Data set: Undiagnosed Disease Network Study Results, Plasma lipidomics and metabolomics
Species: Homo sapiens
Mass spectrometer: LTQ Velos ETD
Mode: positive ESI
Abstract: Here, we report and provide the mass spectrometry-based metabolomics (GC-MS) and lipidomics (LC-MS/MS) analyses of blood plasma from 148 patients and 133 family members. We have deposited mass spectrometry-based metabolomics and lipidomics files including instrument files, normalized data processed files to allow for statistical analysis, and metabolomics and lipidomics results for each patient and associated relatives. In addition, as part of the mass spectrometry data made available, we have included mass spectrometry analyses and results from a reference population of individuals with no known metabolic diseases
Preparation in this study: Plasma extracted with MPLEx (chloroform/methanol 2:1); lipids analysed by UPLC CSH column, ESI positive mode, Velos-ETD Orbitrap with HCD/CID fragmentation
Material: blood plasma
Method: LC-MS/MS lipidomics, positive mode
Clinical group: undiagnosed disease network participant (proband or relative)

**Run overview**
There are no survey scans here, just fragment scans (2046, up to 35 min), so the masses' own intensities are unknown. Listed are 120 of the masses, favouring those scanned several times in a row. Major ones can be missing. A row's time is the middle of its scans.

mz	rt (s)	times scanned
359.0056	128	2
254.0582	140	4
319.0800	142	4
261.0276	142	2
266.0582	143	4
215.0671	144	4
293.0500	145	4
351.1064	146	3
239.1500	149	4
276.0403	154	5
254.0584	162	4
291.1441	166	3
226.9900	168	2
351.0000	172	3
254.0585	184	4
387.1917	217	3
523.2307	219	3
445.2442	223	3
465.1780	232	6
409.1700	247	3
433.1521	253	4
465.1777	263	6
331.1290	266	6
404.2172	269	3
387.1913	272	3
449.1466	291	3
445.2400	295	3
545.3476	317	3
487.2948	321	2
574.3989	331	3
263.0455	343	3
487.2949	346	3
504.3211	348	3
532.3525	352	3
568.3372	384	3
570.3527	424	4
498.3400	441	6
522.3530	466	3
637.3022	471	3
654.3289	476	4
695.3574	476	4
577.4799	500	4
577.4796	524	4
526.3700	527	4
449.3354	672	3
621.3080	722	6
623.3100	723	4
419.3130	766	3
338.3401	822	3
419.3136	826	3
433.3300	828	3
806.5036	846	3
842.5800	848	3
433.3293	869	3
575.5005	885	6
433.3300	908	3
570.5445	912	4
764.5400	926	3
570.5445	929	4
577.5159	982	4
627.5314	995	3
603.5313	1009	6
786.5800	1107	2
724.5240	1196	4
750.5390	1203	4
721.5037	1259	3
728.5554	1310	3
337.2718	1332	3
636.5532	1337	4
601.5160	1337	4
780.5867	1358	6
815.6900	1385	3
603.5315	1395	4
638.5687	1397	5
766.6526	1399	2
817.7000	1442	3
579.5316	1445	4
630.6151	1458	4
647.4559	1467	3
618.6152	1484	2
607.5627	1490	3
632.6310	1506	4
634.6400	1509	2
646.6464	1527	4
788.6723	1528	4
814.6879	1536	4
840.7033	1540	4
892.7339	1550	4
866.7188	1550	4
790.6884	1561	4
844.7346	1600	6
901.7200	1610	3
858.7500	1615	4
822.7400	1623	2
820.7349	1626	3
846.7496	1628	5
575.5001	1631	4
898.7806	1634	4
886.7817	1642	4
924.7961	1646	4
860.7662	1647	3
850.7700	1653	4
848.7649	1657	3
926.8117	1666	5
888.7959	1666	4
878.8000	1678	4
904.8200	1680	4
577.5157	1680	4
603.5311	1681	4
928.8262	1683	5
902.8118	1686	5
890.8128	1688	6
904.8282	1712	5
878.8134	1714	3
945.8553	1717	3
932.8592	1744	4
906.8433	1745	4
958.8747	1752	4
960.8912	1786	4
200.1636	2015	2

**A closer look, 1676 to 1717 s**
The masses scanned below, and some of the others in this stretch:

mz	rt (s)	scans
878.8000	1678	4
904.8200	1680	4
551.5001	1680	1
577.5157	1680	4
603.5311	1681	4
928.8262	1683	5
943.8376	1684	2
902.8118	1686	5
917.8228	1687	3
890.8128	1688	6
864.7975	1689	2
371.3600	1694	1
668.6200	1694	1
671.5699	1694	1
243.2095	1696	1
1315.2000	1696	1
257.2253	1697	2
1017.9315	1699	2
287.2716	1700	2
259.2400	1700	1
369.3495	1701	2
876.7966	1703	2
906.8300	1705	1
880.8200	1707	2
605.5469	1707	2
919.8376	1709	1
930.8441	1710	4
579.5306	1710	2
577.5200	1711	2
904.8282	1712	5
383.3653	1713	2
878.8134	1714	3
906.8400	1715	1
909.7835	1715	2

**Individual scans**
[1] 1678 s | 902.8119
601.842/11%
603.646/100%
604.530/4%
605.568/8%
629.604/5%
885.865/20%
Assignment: Tentative composition C57H108NO6+. This scan alone may not settle the call.

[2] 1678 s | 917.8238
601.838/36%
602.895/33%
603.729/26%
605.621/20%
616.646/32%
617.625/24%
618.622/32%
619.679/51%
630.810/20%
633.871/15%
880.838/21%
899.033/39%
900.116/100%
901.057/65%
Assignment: Tentative composition C57H109N2O6+. This scan alone may not settle the call. Some main peaks are unassigned, so the spectrum may be mixed.

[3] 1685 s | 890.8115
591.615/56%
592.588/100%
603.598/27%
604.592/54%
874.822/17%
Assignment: The ion is C56H108NO6+. This scan alone may not settle the call.

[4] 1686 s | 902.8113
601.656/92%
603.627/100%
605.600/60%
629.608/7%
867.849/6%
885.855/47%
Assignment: The ion is C57H108NO6+. This scan alone may not settle the call.

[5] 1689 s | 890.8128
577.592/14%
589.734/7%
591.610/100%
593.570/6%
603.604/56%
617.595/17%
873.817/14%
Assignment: Tentative composition C56H108NO6+.

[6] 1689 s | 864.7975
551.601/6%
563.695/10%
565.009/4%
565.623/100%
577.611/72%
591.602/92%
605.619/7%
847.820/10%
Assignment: The ion is C54H106NO6+. This scan alone may not settle the call.

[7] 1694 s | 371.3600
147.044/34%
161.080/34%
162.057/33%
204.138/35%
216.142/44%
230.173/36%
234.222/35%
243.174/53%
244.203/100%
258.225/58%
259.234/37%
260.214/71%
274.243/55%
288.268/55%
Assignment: By mass alone: 161.080 C7H13O4+.

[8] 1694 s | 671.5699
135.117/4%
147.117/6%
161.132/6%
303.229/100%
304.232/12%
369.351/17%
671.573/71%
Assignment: Tentatively the lipid CE 18:2 (C45H76O2, [M+Na]+). Estimated probability 0.57.
Peak assignments:
671.573 C45H76NaO2+ precursor
369.351 C27H45+
303.229 C18H32NaO2+
161.132 C12H17+
147.117 C11H15+
135.117 C10H15+

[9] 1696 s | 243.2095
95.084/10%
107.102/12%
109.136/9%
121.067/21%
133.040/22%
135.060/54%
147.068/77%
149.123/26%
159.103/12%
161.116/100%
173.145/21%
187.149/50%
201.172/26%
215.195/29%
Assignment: The ion is C18H27+. This scan alone may not settle the call. Some main peaks are unassigned, so the spectrum may be mixed.

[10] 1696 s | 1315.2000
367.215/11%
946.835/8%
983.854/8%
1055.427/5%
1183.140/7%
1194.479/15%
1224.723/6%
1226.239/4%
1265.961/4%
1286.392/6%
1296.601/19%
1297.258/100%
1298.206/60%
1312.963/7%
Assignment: Tentative composition C90H156NO4+. Another ion of the same compound would help confirm this.

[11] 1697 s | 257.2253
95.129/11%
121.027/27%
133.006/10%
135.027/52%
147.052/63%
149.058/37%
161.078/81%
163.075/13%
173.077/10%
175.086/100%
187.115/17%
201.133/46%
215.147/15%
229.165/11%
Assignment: The ion is C19H29+. This scan alone may not settle the call. Some main peaks are unassigned, so the spectrum may be mixed.

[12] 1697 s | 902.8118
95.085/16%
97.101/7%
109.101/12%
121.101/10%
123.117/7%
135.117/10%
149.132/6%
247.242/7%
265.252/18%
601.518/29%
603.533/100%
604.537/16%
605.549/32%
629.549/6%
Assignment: Lipid: TG 54:3 (C57H104O6, [M+NH4]+). Sum composition; the individual chains are not resolved.
Peak assignments:
629.549 C41H73O4+
605.549 C39H73O4+
603.533 C39H71O4+
601.518 C39H69O4+
265.252 C18H33O+
247.242 C18H31+
149.132 C11H17+
135.117 C10H15+
123.117 C9H15+
121.101 C9H13+
109.101 C8H13+
97.101 C7H13+
95.085 C7H11+

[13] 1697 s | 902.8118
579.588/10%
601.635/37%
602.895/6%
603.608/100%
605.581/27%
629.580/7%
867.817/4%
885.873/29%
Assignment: The ion is C57H108NO6+. This scan alone may not settle the call.

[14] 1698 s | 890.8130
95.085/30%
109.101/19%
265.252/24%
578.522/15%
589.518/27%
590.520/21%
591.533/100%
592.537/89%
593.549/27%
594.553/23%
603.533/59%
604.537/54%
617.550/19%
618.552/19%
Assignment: triacylglycerol; TG 53:2; C56H104O6; [M+NH4]+. Only the total of carbons and double bonds is known.
Peak assignments:
617.550 C40H73O4+
603.533 C39H71O4+
593.549 C38H73O4+
591.533 C38H71O4+
589.518 C38H69O4+
265.252 C18H33O+
109.101 C8H13+
95.085 C7H11+

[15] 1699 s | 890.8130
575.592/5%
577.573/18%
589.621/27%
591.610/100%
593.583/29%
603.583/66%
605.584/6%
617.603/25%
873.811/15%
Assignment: The ion is C56H108NO6+. This scan alone may not settle the call.

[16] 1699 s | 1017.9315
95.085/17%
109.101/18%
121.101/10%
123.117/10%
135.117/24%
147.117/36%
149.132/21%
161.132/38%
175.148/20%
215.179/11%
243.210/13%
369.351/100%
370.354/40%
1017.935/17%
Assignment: By mass alone: 161.132 C12H17+, 149.132 C11H17+, 147.117 C11H15+, 135.117 C10H15+, 123.117 C9H15+, 121.101 C9H13+, 109.101 C8H13+, 95.085 C7H11+.

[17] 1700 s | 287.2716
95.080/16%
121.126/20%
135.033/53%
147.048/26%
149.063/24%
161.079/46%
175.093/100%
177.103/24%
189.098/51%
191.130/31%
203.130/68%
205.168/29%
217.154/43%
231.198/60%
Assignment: The ion is C21H35+. This scan alone may not settle the call. Some main peaks are unassigned, so the spectrum may be mixed.

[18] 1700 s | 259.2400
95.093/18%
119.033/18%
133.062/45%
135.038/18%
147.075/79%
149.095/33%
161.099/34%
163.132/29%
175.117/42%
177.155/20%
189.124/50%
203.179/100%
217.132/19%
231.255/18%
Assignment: Tentative composition C19H31+. This scan alone may not settle the call. Some main peaks are unassigned, so the spectrum may be mixed.

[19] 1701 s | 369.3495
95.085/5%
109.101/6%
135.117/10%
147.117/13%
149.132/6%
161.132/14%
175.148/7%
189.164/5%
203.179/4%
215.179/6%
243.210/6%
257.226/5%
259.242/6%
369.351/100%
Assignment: The ion is C27H45+. Estimated probability 1.00.
Peak assignments:
369.351 C27H45+ precursor
259.242 C19H31+
257.226 C19H29+
243.210 C18H27+
215.179 C16H23+
203.179 C15H23+
189.164 C14H21+
175.148 C13H19+
161.132 C12H17+
149.132 C11H17+
147.117 C11H15+
135.117 C10H15+
109.101 C8H13+
95.085 C7H11+

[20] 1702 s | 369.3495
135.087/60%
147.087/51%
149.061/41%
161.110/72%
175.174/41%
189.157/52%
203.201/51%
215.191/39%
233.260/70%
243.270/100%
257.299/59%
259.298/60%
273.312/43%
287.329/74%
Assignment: The ion is C27H45+. This scan alone may not settle the call. Some main peaks are unassigned, so the spectrum may be mixed.

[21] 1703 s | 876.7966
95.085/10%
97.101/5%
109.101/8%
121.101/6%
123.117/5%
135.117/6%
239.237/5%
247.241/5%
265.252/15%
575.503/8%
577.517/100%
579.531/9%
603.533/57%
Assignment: [M+NH4]+ of TG 52:2, C55H102O6 (rule-based lipid annotation).
Peak assignments:
603.533 C39H71O4+
577.517 C37H69O4+
575.503 C37H67O4+
265.252 C18H33O+
247.241 C18H31+
239.237 C16H31O+
135.117 C10H15+
123.117 C9H15+
121.101 C9H13+
109.101 C8H13+
97.101 C7H13+
95.085 C7H11+

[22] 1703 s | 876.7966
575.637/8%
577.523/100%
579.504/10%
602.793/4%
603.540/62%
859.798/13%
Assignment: The ion is C55H106NO6+. This scan alone may not settle the call.

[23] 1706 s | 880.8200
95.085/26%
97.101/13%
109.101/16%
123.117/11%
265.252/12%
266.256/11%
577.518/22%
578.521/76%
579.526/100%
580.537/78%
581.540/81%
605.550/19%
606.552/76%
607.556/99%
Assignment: The ion is C55H108NO6+. What was isolated is the M+2 isotope of that ion.

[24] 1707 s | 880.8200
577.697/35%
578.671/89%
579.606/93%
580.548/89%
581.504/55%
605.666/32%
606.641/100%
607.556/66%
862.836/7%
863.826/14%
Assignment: Tentative composition C55H108NO6+. What was isolated is the M+2 isotope of that ion.

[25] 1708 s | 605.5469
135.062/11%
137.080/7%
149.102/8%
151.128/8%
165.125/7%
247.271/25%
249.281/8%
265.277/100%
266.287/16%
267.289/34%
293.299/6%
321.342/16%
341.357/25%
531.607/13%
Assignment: The ion is C39H73O4+. This scan alone may not settle the call.

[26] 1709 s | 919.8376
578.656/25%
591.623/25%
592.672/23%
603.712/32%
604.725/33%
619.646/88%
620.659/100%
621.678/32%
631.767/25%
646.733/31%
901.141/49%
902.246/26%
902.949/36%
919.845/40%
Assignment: Tentative composition C57H111N2O6+. Another ion of the same compound would help confirm this.

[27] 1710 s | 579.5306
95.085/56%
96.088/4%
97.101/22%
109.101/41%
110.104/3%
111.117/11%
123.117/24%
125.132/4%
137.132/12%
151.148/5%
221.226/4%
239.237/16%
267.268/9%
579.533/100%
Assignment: Tentative composition C37H71O4+.
Peak assignments:
579.533 C37H71O4+ precursor
267.268 C18H35O+
239.237 C16H31O+
221.226 C16H29+
151.148 C11H19+
137.132 C10H17+
125.132 C9H17+
123.117 C9H15+
111.117 C8H15+
109.101 C8H13+
97.101 C7H13+
95.085 C7H11+

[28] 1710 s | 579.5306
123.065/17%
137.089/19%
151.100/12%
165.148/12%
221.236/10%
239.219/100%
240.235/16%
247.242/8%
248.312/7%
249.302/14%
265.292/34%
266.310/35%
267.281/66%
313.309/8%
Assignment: The ion is C37H71O4+. This scan alone may not settle the call.

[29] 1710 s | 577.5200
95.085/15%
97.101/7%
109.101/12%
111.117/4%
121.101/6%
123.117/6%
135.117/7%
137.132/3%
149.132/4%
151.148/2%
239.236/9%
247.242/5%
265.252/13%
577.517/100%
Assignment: By mass alone: 151.148 C11H19+, 149.132 C11H17+, 137.132 C10H17+, 135.117 C10H15+, 123.117 C9H15+, 121.101 C9H13+, 111.117 C8H15+, 109.101 C8H13+, 97.101 C7H13+, 95.085 C7H11+.

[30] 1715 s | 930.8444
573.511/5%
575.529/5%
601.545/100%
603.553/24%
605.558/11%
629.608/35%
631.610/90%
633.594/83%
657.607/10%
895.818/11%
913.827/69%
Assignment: Tentative composition C59H112NO6+.

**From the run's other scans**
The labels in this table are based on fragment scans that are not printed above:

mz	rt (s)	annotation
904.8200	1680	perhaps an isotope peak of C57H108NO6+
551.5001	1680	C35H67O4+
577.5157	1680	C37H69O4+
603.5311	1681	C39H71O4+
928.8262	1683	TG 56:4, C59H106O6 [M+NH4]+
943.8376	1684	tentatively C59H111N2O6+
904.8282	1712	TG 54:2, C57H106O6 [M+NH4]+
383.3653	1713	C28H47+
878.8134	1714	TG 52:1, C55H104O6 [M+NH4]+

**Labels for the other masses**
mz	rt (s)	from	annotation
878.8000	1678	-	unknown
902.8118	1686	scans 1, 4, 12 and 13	TG 54:3, C57H104O6 [M+NH4]+
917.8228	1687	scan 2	tentatively C57H109N2O6+ (the spectrum may be mixed)
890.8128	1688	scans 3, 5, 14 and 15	TG 53:2, C56H104O6 [M+NH4]+
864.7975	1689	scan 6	probably C54H106NO6+
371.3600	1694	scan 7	unknown
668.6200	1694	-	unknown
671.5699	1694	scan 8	tentatively CE 18:2, C45H76O2 [M+Na]+
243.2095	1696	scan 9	probably C18H27+ (the spectrum may be mixed)
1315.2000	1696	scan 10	tentatively C90H156NO4+
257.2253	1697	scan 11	probably C19H29+ (the spectrum may be mixed)
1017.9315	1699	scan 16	unknown
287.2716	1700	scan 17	probably C21H35+ (the spectrum may be mixed)
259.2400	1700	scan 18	tentatively C19H31+ (the spectrum may be mixed)
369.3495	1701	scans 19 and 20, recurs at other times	C27H45+ (perhaps background, or a peak's tail)
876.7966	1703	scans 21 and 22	TG 52:2, C55H102O6 [M+NH4]+
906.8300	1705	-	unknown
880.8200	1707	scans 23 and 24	perhaps an isotope peak of C55H108NO6+
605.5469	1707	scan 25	probably C39H73O4+
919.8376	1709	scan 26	tentatively C57H111N2O6+
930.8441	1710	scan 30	tentatively C59H112NO6+
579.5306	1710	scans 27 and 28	tentatively C37H71O4+
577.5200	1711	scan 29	unknown
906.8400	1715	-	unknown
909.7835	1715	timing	probably [M+Na]+ of the molecule that gives 904.8282 (TG 54:2)

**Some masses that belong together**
- At 1712 s, 2 masses probably come from one molecule, TG 54:2 (C57H106O6): 904.8282 [M+NH4]+ and 909.7835 [M+Na]+.